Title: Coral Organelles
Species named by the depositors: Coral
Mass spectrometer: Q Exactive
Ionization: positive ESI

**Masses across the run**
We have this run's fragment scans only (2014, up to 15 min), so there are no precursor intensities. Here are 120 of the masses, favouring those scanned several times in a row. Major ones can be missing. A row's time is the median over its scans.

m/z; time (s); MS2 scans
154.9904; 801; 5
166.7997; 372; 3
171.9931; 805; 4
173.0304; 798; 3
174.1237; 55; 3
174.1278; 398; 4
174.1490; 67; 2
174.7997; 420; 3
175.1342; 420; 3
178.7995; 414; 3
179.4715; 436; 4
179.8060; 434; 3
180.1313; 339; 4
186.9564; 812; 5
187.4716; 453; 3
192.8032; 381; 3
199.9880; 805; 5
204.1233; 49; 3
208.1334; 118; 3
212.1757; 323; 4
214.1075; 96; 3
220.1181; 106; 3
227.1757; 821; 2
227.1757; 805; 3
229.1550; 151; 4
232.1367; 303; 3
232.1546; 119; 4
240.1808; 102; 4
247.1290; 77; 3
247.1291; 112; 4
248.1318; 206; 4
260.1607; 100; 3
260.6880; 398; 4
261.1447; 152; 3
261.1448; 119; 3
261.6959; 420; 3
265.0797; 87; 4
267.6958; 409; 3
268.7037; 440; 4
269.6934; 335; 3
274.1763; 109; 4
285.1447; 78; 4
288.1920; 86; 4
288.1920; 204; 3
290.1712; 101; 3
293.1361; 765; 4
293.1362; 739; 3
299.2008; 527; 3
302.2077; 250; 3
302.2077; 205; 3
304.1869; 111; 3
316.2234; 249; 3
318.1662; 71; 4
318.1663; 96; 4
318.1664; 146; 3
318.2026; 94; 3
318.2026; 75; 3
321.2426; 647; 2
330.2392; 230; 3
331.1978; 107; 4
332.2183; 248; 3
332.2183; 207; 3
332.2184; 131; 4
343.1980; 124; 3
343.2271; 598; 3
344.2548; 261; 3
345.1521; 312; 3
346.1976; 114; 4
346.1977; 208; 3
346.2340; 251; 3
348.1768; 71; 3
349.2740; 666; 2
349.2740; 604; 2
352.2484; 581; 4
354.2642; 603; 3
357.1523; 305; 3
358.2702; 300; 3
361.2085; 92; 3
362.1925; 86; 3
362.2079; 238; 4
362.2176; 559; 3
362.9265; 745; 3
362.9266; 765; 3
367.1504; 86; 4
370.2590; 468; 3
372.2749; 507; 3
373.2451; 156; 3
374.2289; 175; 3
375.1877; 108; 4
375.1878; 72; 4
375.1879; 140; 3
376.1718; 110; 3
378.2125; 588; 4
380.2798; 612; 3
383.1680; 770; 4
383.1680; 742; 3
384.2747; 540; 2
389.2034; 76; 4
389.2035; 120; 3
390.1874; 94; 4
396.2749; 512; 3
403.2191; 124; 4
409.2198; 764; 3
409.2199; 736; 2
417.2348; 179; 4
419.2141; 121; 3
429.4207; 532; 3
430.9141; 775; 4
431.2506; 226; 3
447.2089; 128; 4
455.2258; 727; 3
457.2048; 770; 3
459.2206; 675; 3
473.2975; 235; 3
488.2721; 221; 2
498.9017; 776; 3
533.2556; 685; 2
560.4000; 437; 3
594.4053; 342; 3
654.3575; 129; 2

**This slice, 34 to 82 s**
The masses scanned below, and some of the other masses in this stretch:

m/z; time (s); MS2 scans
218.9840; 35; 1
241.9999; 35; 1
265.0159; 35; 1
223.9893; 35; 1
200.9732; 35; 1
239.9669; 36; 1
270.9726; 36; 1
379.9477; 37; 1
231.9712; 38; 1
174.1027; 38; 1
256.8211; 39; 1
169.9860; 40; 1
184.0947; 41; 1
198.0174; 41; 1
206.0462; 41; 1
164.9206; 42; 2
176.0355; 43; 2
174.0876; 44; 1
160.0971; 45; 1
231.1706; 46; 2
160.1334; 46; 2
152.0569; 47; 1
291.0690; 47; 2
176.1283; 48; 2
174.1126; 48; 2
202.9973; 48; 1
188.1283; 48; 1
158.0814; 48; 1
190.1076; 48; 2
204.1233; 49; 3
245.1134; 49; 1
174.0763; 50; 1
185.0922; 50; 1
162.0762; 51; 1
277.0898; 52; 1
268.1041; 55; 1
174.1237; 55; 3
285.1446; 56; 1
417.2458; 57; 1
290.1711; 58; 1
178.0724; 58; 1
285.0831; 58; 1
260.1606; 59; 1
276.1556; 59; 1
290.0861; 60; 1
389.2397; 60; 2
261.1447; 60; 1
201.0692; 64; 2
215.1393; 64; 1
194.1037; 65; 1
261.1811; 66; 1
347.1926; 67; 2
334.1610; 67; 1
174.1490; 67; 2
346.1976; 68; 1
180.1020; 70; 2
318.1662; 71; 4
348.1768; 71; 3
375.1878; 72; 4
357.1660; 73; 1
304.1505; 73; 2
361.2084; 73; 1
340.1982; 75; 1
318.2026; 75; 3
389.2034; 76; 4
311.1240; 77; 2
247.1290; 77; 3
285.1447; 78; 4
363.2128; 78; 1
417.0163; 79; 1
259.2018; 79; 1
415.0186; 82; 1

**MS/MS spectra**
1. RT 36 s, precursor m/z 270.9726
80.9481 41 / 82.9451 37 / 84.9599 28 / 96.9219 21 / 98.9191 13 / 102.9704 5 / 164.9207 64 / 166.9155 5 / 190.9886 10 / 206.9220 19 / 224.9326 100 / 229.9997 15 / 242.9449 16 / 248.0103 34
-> Likely inorganic or metal-containing ion. Estimated probability 0.80.

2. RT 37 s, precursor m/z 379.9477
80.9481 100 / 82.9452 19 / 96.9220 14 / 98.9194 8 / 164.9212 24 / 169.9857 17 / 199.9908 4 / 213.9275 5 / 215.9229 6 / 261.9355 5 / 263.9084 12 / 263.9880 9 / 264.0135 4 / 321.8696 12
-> Likely inorganic or metal-containing ion. Estimated probability 0.80.

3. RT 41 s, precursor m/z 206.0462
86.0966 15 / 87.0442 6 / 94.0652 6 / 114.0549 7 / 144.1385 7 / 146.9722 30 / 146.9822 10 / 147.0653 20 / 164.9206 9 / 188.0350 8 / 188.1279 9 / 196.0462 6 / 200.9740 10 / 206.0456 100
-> Ion formula probably C5H13NNaO4S+. This spectrum alone may not be enough to confirm it.

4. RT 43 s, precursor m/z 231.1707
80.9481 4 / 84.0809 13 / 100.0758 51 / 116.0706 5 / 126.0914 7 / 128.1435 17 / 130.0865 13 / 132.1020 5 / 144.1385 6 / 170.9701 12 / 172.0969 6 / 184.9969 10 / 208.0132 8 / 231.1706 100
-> Ion C11H23N2O3+, likely [M+H]+ of C11H22N2O3; structure open. Estimated probability 0.79.
Assigned peaks: 231.1706 C11H23N2O3+ precursor; 172.0969 C8H14NO3+; 144.1385 C8H18NO+; 132.1020 C6H14NO2+; 130.0865 C6H12NO2+; 128.1435 C8H18N+; 126.0914 C7H12NO+; 116.0706 C5H10NO2+; 100.0758 C5H10NO+; 84.0809 C5H10N+

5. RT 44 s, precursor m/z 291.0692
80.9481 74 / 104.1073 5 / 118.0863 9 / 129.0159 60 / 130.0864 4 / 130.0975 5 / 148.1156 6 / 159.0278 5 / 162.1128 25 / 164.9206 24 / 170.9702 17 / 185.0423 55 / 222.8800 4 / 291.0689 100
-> Ion C9H16NaO9+, likely [M+Na]+ of C9H16O9; structure open.

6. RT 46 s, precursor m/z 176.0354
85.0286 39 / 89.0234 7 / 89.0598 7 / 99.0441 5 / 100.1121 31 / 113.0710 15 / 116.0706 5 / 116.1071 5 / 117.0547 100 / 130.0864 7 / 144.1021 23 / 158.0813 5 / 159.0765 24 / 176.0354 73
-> Ion formula probably C4H11NNaO3S+.

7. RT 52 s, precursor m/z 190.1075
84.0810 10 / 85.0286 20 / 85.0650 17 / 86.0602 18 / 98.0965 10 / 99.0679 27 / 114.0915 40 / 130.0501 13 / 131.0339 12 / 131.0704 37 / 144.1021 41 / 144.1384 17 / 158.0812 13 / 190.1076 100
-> Composition C8H16NO4+; not identified further. Estimated probability 1.00.
Assigned peaks: 190.1076 C8H16NO4+ precursor; 158.0812 C7H12NO3+; 144.1021 C7H14NO2+; 131.0704 C6H11O3+; 131.0339 C5H7O4+; 130.0501 C5H8NO3+; 114.0915 C6H12NO+; 98.0965 C6H12N+; 86.0602 C4H8NO+; 85.0650 C5H9O+; 85.0286 C4H5O2+; 84.0810 C5H10N+

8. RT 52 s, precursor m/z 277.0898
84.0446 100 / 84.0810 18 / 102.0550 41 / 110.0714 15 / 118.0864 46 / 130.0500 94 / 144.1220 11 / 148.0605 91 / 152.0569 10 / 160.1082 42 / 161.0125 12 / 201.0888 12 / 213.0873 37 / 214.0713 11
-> Small ions: 148.0605 C5H10NO4+, 130.0500 C5H8NO3+, 118.0864 C5H12NO2+, 110.0714 C5H8N3+, 102.0550 C4H8NO2+, 84.0810 C5H10N+, 84.0446 C4H6NO+. Formula: undetermined. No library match.

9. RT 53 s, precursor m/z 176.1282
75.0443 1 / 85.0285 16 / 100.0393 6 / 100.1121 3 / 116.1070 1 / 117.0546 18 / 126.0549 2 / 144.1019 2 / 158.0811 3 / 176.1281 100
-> Composition C8H18NO3+; not identified further. Estimated probability 1.00.
Assigned peaks: 176.1281 C8H18NO3+ precursor; 144.1019 C7H14NO2+; 117.0546 C5H9O3+; 100.1121 C6H14N+; 85.0285 C4H5O2+; 75.0443 C3H7O2+
Chance of each structure for C8H18NO3 [M]+: [(2R)-2-hydroxy-4-methoxy-4-oxobutyl]-trimethylazanium, COC(=O)CC(O)C[N+](C)(C)C: 0.10; (3-carboxy-2-methoxypropyl)-trimethylazanium, COC(CC(=O)O)C[N+](C)(C)C: 0.03; other: 0.87

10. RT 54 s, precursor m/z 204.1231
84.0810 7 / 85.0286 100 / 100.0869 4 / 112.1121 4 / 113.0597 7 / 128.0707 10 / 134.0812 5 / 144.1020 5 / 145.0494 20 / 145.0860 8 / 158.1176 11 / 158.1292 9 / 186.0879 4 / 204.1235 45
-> Composition C9H18NO4+; not identified further. Estimated probability 1.00.
Assigned peaks: 204.1235 C9H18NO4+ precursor; 158.1176 C8H16NO2+; 145.0860 C7H13O3+; 145.0494 C6H9O4+; 144.1020 C7H14NO2+; 134.0812 C5H12NO3+; 128.0707 C6H10NO2+; 113.0597 C6H9O2+; 85.0286 C4H5O2+; 84.0810 C5H10N+

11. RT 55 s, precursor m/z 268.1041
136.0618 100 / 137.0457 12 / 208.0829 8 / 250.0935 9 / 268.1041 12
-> Best structure, with high confidence: Adenosine, Nc1ncnc2c1ncn2C1OC(CO)C(O)C1O (C10H13N5O4, [M+H]+). Estimated probability 0.90.
Assigned peaks: 268.1041 C10H14N5O4+ precursor; 250.0935 C10H12N5O3+; 208.0829 C8H10N5O2+; 137.0457 C5H5N4O+; 136.0618 C5H6N5+ protonated adenine
Chance of each structure for C10H13N5O4 [M+H]+: Adenosine, Nc1ncnc2c1ncn2C1OC(CO)C(O)C1O: 0.90; other: 0.10

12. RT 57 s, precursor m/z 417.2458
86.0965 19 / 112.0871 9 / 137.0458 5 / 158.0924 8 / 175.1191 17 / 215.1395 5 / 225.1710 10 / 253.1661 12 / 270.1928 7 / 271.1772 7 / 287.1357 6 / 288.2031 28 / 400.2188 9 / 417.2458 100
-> [M+H]+ of C17H32N6O6; a weak lead is isoleucylglutamylarginine, CCC(C)C(N)C(=O)NC(CCC(=O)O)C(=O)NC(CCCN=C(N)N)C(=O)O or something close to it. Estimated probability 0.51.
Assigned peaks: 417.2458 C17H33N6O6+ precursor; 400.2188 C17H30N5O6+; 288.2031 C12H26N5O3+; 287.1357 C11H19N4O5+; 271.1772 C12H23N4O3+; 270.1928 C12H24N5O2+; 253.1661 C12H21N4O2+; 225.1710 C11H21N4O+; 215.1395 C10H19N2O3+; 175.1191 C6H15N4O2+; 158.0924 C6H12N3O2+; 137.0458 C5H5N4O+; 112.0871 C5H10N3+; 86.0965 C5H12N+

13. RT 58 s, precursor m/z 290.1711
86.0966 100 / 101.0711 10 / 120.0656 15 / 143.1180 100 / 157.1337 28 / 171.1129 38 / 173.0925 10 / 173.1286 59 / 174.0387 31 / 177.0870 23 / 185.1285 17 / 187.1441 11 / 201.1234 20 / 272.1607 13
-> Ion C12H24N3O5+, likely [M+H]+ of C12H23N3O5; structure open. Estimated probability 0.97.
Assigned peaks: 272.1607 C12H22N3O4+; 201.1234 C9H17N2O3+; 187.1441 C9H19N2O2+; 185.1285 C9H17N2O2+; 177.0870 C6H13N2O4+; 173.1286 C8H17N2O2+; 173.0925 C7H13N2O3+; 171.1129 C8H15N2O2+; 157.1337 C8H17N2O+; 143.1180 C7H15N2O+; 120.0656 C4H10NO3+; 101.0711 C4H9N2O+; 86.0966 C5H12N+

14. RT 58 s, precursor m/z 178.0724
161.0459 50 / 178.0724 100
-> Ion C7H8N5O+, likely [M+H]+ of C7H7N5O; structure open. Estimated probability 0.90.
Assigned peaks: 178.0724 C7H8N5O+ precursor; 161.0459 C7H5N4O+

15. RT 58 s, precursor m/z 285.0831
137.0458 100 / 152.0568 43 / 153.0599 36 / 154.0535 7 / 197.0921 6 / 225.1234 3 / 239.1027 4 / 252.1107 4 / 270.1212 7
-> Ion formula probably C10H13N4O6+. Estimated probability 0.62.
Assigned peaks: 197.0921 C9H13N2O3+; 137.0458 C5H5N4O+

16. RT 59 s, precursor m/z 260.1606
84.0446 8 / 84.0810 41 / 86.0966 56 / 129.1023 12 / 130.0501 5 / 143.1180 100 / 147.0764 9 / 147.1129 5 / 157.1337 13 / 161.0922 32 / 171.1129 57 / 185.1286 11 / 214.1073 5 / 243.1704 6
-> Ion C11H22N3O4+, likely [M+H]+ of C11H21N3O4; structure open. Estimated probability 0.94.
Assigned peaks: 214.1073 C10H16NO4+; 185.1286 C9H17N2O2+; 171.1129 C8H15N2O2+; 161.0922 C6H13N2O3+; 157.1337 C8H17N2O+; 147.1129 C6H15N2O2+; 147.0764 C5H11N2O3+; 143.1180 C7H15N2O+; 130.0501 C5H8NO3+; 129.1023 C6H13N2O+; 86.0966 C5H12N+; 84.0810 C5H10N+; 84.0446 C4H6NO+
Chance of each structure for C11H21N3O4 [M+H]+: Gly-Ile-Ala, CCC(C)C(NC(=O)CN)C(=O)NC(C)C(=O)O: 0.22; Gly-Leu-Ala, CC(C)CC(NC(=O)CN)C(=O)NC(C)C(=O)O: 0.06; Gly-Ala-Ile, CCC(C)C(NC(=O)C(C)NC(=O)CN)C(=O)O: 0.05; other: 0.67

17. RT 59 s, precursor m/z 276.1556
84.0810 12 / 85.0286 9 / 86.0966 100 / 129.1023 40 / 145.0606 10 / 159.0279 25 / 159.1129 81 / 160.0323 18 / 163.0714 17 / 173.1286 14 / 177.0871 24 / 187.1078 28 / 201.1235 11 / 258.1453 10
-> Ion C11H22N3O5+, likely [M+H]+ of C11H21N3O5; structure open. Estimated probability 1.00.
Assigned peaks: 258.1453 C11H20N3O4+; 201.1235 C9H17N2O3+; 187.1078 C8H15N2O3+; 177.0871 C6H13N2O4+; 173.1286 C8H17N2O2+; 163.0714 C5H11N2O4+; 159.1129 C7H15N2O2+; 159.0279 C4H5N3O4+•; 145.0606 C5H9N2O3+; 129.1023 C6H13N2O+; 86.0966 C5H12N+; 85.0286 C4H5O2+; 84.0810 C5H10N+

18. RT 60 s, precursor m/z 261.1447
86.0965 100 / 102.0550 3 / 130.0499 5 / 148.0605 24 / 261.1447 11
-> Likely Leu-Glu, CC(C)CC(N)C(=O)NC(CCC(=O)O)C(=O)O or a close isomer (C11H20N2O5, [M+H]+). Estimated probability 0.88.
Assigned peaks: 261.1447 C11H21N2O5+ precursor; 148.0605 C5H10NO4+; 130.0499 C5H8NO3+; 86.0965 C5H12N+

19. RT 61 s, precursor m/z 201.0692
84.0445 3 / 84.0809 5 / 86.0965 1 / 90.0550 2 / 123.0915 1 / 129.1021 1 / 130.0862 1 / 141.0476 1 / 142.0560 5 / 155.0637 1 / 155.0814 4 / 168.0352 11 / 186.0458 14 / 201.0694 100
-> Ion C8H13N2O2S+, likely [M+H]+ of C8H12N2O2S; structure open. Estimated probability 0.87.
Assigned peaks: 201.0694 C8H13N2O2S+ precursor; 186.0458 C7H10N2O2S+•; 168.0352 C7H8N2OS+•; 155.0814 C7H11N2O2+; 155.0637 C7H11N2S+; 141.0476 C6H9N2S+; 129.1021 C6H13N2O+; 123.0915 C7H11N2+; 90.0550 C3H8NO2+; 86.0965 C5H12N+; 84.0809 C5H10N+; 84.0445 C4H6NO+

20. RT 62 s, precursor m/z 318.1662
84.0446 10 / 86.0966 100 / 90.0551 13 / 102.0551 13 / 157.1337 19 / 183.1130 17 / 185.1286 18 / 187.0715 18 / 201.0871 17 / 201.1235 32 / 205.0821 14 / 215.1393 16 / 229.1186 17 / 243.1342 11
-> Ion C13H24N3O6+, likely [M+H]+ of C13H23N3O6; structure open. Estimated probability 1.00.
Assigned peaks: 243.1342 C11H19N2O4+; 229.1186 C10H17N2O4+; 215.1393 C10H19N2O3+; 205.0821 C7H13N2O5+; 201.1235 C9H17N2O3+; 201.0871 C8H13N2O4+; 187.0715 C7H11N2O4+; 185.1286 C9H17N2O2+; 183.1130 C9H15N2O2+; 157.1337 C8H17N2O+; 102.0551 C4H8NO2+; 90.0551 C3H8NO2+; 86.0966 C5H12N+; 84.0446 C4H6NO+

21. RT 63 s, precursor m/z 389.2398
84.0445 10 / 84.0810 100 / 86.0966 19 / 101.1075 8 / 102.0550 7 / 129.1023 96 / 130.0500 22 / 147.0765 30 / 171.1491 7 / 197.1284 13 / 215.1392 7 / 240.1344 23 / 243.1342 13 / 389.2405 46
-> Ion C17H33N4O6+, likely [M+H]+ of C17H32N4O6; structure open. Estimated probability 0.97.
Assigned peaks: 389.2405 C17H33N4O6+ precursor; 243.1342 C11H19N2O4+; 240.1344 C11H18N3O3+; 215.1392 C10H19N2O3+; 197.1284 C10H17N2O2+; 171.1491 C9H19N2O+; 147.0765 C5H11N2O3+; 130.0500 C5H8NO3+; 129.1023 C6H13N2O+; 102.0550 C4H8NO2+; 101.1075 C5H13N2+; 86.0966 C5H12N+; 84.0810 C5H10N+; 84.0445 C4H6NO+
Chance of each structure for C17H32N4O6 [M+H]+: Lys-Glu-Ile, CCC(C)C(NC(=O)C(CCC(=O)O)NC(=O)C(N)CCCCN)C(=O)O: 0.08; Lys-Glu-Leu, CC(C)CC(NC(=O)C(CCC(=O)O)NC(=O)C(N)CCCCN)C(=O)O: 0.08; other: 0.84

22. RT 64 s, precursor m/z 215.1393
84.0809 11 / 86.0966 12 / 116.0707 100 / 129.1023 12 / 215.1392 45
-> Composition C10H19N2O3+; not identified further. Estimated probability 1.00.
Assigned peaks: 215.1392 C10H19N2O3+ precursor; 129.1023 C6H13N2O+; 116.0707 C5H10NO2+; 86.0966 C5H12N+; 84.0809 C5H10N+

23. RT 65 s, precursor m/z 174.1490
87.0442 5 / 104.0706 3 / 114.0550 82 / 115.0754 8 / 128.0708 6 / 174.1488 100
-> Ion formula probably C9H20NO2+.

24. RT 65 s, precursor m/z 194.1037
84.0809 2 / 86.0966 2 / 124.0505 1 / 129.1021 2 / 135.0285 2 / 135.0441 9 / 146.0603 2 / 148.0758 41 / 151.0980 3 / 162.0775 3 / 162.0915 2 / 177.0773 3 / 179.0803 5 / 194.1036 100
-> Ion formula probably C8H12N5O+. This spectrum alone may not be enough to confirm it.

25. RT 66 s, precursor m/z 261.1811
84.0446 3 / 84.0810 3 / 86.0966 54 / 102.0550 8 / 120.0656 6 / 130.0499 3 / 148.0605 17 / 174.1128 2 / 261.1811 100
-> Composition C12H25N2O4+; not identified further. Estimated probability 0.99.
Assigned peaks: 261.1811 C12H25N2O4+ precursor; 148.0605 C5H10NO4+; 130.0499 C5H8NO3+; 120.0656 C4H10NO3+; 102.0550 C4H8NO2+; 86.0966 C5H12N+; 84.0810 C5H10N+; 84.0446 C4H6NO+

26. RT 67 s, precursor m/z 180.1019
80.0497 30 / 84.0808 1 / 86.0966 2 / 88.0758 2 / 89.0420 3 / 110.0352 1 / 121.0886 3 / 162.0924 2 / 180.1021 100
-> Composition C10H14NO2+; not identified further. Estimated probability 1.00.
Assigned peaks: 180.1021 C10H14NO2+ precursor; 162.0924 C10H12NO+; 121.0886 C8H11N+•; 88.0758 C4H10NO+; 80.0497 C5H6N+
Chance of each structure: carboxybutylpyridinium, O=C(O)CCCC[n+]1ccccc1 as [M]+: 0.07; Sulcatin, Cc1cc[n+](C)cc1CCC(=O)[O-] as [M+H]+: 0.06; other: 0.87

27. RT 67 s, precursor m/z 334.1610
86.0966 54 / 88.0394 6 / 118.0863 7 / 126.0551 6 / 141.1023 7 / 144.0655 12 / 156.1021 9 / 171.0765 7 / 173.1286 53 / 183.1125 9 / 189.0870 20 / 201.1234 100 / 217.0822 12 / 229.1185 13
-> Ion C13H24N3O7+, likely [M+H]+ of C13H23N3O7; structure open. Estimated probability 0.98.
Assigned peaks: 229.1185 C10H17N2O4+; 217.0822 C8H13N2O5+; 201.1234 C9H17N2O3+; 189.0870 C7H13N2O4+; 183.1125 C9H15N2O2+; 173.1286 C8H17N2O2+; 171.0765 C7H11N2O3+; 156.1021 C8H14NO2+; 144.0655 C6H10NO3+; 141.1023 C7H13N2O+; 126.0551 C6H8NO2+; 118.0863 C5H12NO2+; 88.0394 C3H6NO2+; 86.0966 C5H12N+

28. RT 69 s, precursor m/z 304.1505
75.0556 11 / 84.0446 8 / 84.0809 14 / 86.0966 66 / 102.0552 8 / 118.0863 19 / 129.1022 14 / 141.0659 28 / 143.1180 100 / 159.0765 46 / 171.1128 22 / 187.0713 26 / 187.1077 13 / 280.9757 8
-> Ion C12H22N3O6+, likely [M+H]+ of C12H21N3O6; structure open. Estimated probability 0.96.
Assigned peaks: 187.1077 C8H15N2O3+; 187.0713 C7H11N2O4+; 171.1128 C8H15N2O2+; 159.0765 C6H11N2O3+; 143.1180 C7H15N2O+; 141.0659 C6H9N2O2+; 129.1022 C6H13N2O+; 118.0863 C5H12NO2+; 102.0552 C4H8NO2+; 86.0966 C5H12N+; 84.0809 C5H10N+; 84.0446 C4H6NO+; 75.0556 C2H7N2O+
Chance of each structure for C12H21N3O6 [M+H]+: Gly-Ile-Asp, CCC(C)C(NC(=O)CN)C(=O)NC(CC(=O)O)C(=O)O: 0.09; Gly-Leu-Asp, CC(C)CC(NC(=O)CN)C(=O)NC(CC(=O)O)C(=O)O: 0.04; other: 0.87

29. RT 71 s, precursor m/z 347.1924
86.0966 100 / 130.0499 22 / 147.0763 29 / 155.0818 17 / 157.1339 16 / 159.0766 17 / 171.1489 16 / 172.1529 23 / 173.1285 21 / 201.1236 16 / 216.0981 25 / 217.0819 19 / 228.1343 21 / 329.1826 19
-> Ion C14H27N4O6+, likely [M+H]+ of C14H26N4O6; structure open. Estimated probability 0.93. Likely class: Polypeptides.
Assigned peaks: 329.1826 C14H25N4O5+; 228.1343 C10H18N3O3+; 217.0819 C8H13N2O5+; 216.0981 C8H14N3O4+; 201.1236 C9H17N2O3+; 173.1285 C8H17N2O2+; 171.1489 C9H19N2O+; 159.0766 C6H11N2O3+; 157.1339 C8H17N2O+; 155.0818 C7H11N2O2+; 147.0763 C5H11N2O3+; 130.0499 C5H8NO3+; 86.0966 C5H12N+

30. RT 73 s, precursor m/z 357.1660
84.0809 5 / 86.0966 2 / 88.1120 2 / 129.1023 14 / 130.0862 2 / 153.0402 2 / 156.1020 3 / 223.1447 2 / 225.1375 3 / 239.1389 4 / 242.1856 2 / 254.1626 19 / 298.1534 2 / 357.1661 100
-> Small ions: 156.1020 C8H14NO2+, 130.0862 C6H12NO2+, 129.1023 C6H13N2O+, 88.1120 C5H14N+, 86.0966 C5H12N+, 84.0809 C5H10N+. Ranked ion formulas (unconfirmed): C16H25N2O7+ 0.44. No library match.

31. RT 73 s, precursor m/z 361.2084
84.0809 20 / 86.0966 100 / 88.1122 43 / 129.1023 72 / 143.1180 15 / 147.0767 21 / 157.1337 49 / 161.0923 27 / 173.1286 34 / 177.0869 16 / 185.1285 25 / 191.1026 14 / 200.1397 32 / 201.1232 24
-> Ion C15H29N4O6+, likely [M+H]+ of C15H28N4O6; structure open. Estimated probability 0.97.
Assigned peaks: 201.1232 C9H17N2O3+; 200.1397 C9H18N3O2+; 191.1026 C7H15N2O4+; 185.1285 C9H17N2O2+; 177.0869 C6H13N2O4+; 173.1286 C8H17N2O2+; 161.0923 C6H13N2O3+; 157.1337 C8H17N2O+; 147.0767 C5H11N2O3+; 143.1180 C7H15N2O+; 129.1023 C6H13N2O+; 88.1122 C5H14N+; 86.0966 C5H12N+; 84.0809 C5H10N+

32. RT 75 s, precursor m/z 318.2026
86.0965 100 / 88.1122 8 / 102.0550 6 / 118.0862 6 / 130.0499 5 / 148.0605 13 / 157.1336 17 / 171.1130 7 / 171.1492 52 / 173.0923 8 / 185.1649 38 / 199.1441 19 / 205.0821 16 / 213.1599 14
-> Ion C14H28N3O5+, likely [M+H]+ of C14H27N3O5; structure open. Estimated probability 0.98.
Assigned peaks: 213.1599 C11H21N2O2+; 205.0821 C7H13N2O5+; 199.1441 C10H19N2O2+; 185.1649 C10H21N2O+; 173.0923 C7H13N2O3+; 171.1492 C9H19N2O+; 171.1130 C8H15N2O2+; 157.1336 C8H17N2O+; 148.0605 C5H10NO4+; 130.0499 C5H8NO3+; 118.0862 C5H12NO2+; 102.0550 C4H8NO2+; 88.1122 C5H14N+; 86.0965 C5H12N+

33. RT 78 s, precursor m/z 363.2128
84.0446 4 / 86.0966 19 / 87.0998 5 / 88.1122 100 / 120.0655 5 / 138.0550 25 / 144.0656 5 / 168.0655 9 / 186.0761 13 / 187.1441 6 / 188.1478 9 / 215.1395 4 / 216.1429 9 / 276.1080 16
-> Small ions: 138.0550 C7H8NO2+, 88.1122 C5H14N+, 86.0966 C5H12N+. Ranked ion formulas (unconfirmed): C16H31N2O7+ 0.44. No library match.

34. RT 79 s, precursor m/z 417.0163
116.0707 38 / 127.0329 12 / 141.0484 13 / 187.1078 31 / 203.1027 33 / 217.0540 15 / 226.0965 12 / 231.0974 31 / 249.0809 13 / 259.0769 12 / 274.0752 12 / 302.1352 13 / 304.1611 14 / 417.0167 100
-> Small ions: 116.0707 C5H10NO2+. Formula: undetermined. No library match.

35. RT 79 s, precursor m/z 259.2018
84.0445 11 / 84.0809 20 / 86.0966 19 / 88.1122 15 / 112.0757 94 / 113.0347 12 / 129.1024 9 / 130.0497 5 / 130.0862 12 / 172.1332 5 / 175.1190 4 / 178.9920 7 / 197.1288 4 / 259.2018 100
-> Ion formula probably C13H27N2O3+. Estimated probability 0.83.
Assigned peaks: 259.2018 C13H27N2O3+ precursor; 197.1288 C10H17N2O2+; 172.1332 C9H18NO2+; 130.0862 C6H12NO2+; 130.0497 C5H8NO3+; 129.1024 C6H13N2O+; 113.0347 C4H5N2O2+; 112.0757 C6H10NO+; 88.1122 C5H14N+; 86.0966 C5H12N+; 84.0809 C5H10N+; 84.0445 C4H6NO+

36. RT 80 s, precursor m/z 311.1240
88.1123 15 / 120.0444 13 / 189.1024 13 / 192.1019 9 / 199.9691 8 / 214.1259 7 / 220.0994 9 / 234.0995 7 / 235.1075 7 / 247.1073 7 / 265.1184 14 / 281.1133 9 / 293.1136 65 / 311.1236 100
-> Ion C14H19N2O6+, likely [M+H]+ of C14H18N2O6; structure open. Estimated probability 0.84.
Assigned peaks: 311.1236 C14H19N2O6+ precursor; 293.1136 C14H17N2O5+; 281.1133 C13H17N2O5+; 265.1184 C13H17N2O4+; 247.1073 C13H15N2O3+; 235.1075 C12H15N2O3+; 234.0995 C12H14N2O3+•; 192.1019 C11H14NO2+; 189.1024 C11H13N2O+; 120.0444 C7H6NO+; 88.1123 C5H14N+
Chance of each structure: CC=C(NC1=C(OC)C(=NCC(=O)O)C=C(CO)C1)C(=O)O as [M+H]+ (in silico): 0.11; CC=C(NC1=C(OC)C(=NCC(=O)O)CC(O)(CO)C1)C(=O)O as [M+H-H2O]+: 0.08; other: 0.81

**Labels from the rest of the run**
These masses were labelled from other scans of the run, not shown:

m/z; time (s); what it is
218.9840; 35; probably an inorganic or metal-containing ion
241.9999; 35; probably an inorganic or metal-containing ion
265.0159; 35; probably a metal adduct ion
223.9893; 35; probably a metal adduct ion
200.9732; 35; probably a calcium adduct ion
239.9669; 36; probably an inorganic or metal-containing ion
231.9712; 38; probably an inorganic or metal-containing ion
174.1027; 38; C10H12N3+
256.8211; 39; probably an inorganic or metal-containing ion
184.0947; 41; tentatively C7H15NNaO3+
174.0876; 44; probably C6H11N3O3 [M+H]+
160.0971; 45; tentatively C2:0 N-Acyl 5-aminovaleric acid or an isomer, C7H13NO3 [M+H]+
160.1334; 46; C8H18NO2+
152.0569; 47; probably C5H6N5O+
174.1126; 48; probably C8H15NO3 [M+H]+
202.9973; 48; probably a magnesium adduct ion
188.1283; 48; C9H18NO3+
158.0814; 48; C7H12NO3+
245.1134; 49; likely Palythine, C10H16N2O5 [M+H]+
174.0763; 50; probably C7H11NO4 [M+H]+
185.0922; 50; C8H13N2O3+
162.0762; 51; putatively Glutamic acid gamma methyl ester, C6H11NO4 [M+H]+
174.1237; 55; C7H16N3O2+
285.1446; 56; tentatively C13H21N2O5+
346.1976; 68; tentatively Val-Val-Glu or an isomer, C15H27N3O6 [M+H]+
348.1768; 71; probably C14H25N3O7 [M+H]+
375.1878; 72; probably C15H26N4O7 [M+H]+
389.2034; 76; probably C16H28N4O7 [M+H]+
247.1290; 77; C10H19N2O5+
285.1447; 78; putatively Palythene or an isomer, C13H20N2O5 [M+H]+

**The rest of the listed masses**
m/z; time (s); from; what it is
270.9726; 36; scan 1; probably an inorganic or metal-containing ion
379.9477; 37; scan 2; probably an inorganic or metal-containing ion
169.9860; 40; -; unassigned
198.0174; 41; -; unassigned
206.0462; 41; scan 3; tentatively C5H13NNaO4S+
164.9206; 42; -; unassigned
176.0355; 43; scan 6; tentatively C4H11NNaO3S+
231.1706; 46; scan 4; probably C11H22N2O3 [M+H]+
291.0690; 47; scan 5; probably C9H16O9 [M+Na]+
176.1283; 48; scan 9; C8H18NO3+
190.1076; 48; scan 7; C8H16NO4+
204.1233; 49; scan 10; C9H18NO4+
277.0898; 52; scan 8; unassigned
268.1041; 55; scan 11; Adenosine, C10H13N5O4 [M+H]+
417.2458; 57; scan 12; tentatively isoleucylglutamylarginine or an isomer, C17H32N6O6 [M+H]+
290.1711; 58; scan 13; probably C12H23N3O5 [M+H]+
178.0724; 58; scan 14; probably C7H7N5O [M+H]+
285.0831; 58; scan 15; tentatively C10H13N4O6+
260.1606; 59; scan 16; probably C11H21N3O4 [M+H]+
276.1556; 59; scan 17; probably C11H21N3O5 [M+H]+
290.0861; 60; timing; probably [M+Na]+ of the molecule that gives 268.1041 (Adenosine)
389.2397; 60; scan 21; probably C17H32N4O6 [M+H]+
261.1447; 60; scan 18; likely Leu-Glu or an isomer, C11H20N2O5 [M+H]+
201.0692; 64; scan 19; probably C8H12N2O2S [M+H]+
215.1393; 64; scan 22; C10H19N2O3+
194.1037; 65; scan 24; tentatively C8H12N5O+
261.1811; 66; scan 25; C12H25N2O4+
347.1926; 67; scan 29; probably C14H26N4O6 [M+H]+
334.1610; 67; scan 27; probably C13H23N3O7 [M+H]+
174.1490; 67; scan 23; tentatively C9H20NO2+
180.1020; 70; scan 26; C10H14NO2+
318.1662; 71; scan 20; probably C13H23N3O6 [M+H]+
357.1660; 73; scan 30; unassigned
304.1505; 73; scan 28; probably C12H21N3O6 [M+H]+
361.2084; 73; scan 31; probably C15H28N4O6 [M+H]+
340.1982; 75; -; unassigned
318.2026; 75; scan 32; probably C14H27N3O5 [M+H]+
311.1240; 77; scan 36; probably C14H18N2O6 [M+H]+
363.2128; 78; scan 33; unassigned
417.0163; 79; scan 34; unassigned
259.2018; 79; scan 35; tentatively C13H27N2O3+
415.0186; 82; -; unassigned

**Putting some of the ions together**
- At 55 s, 2 masses probably come from one molecule, Adenosine (C10H13N5O4): 268.1041 [M+H]+ and 290.0861 [M+Na]+.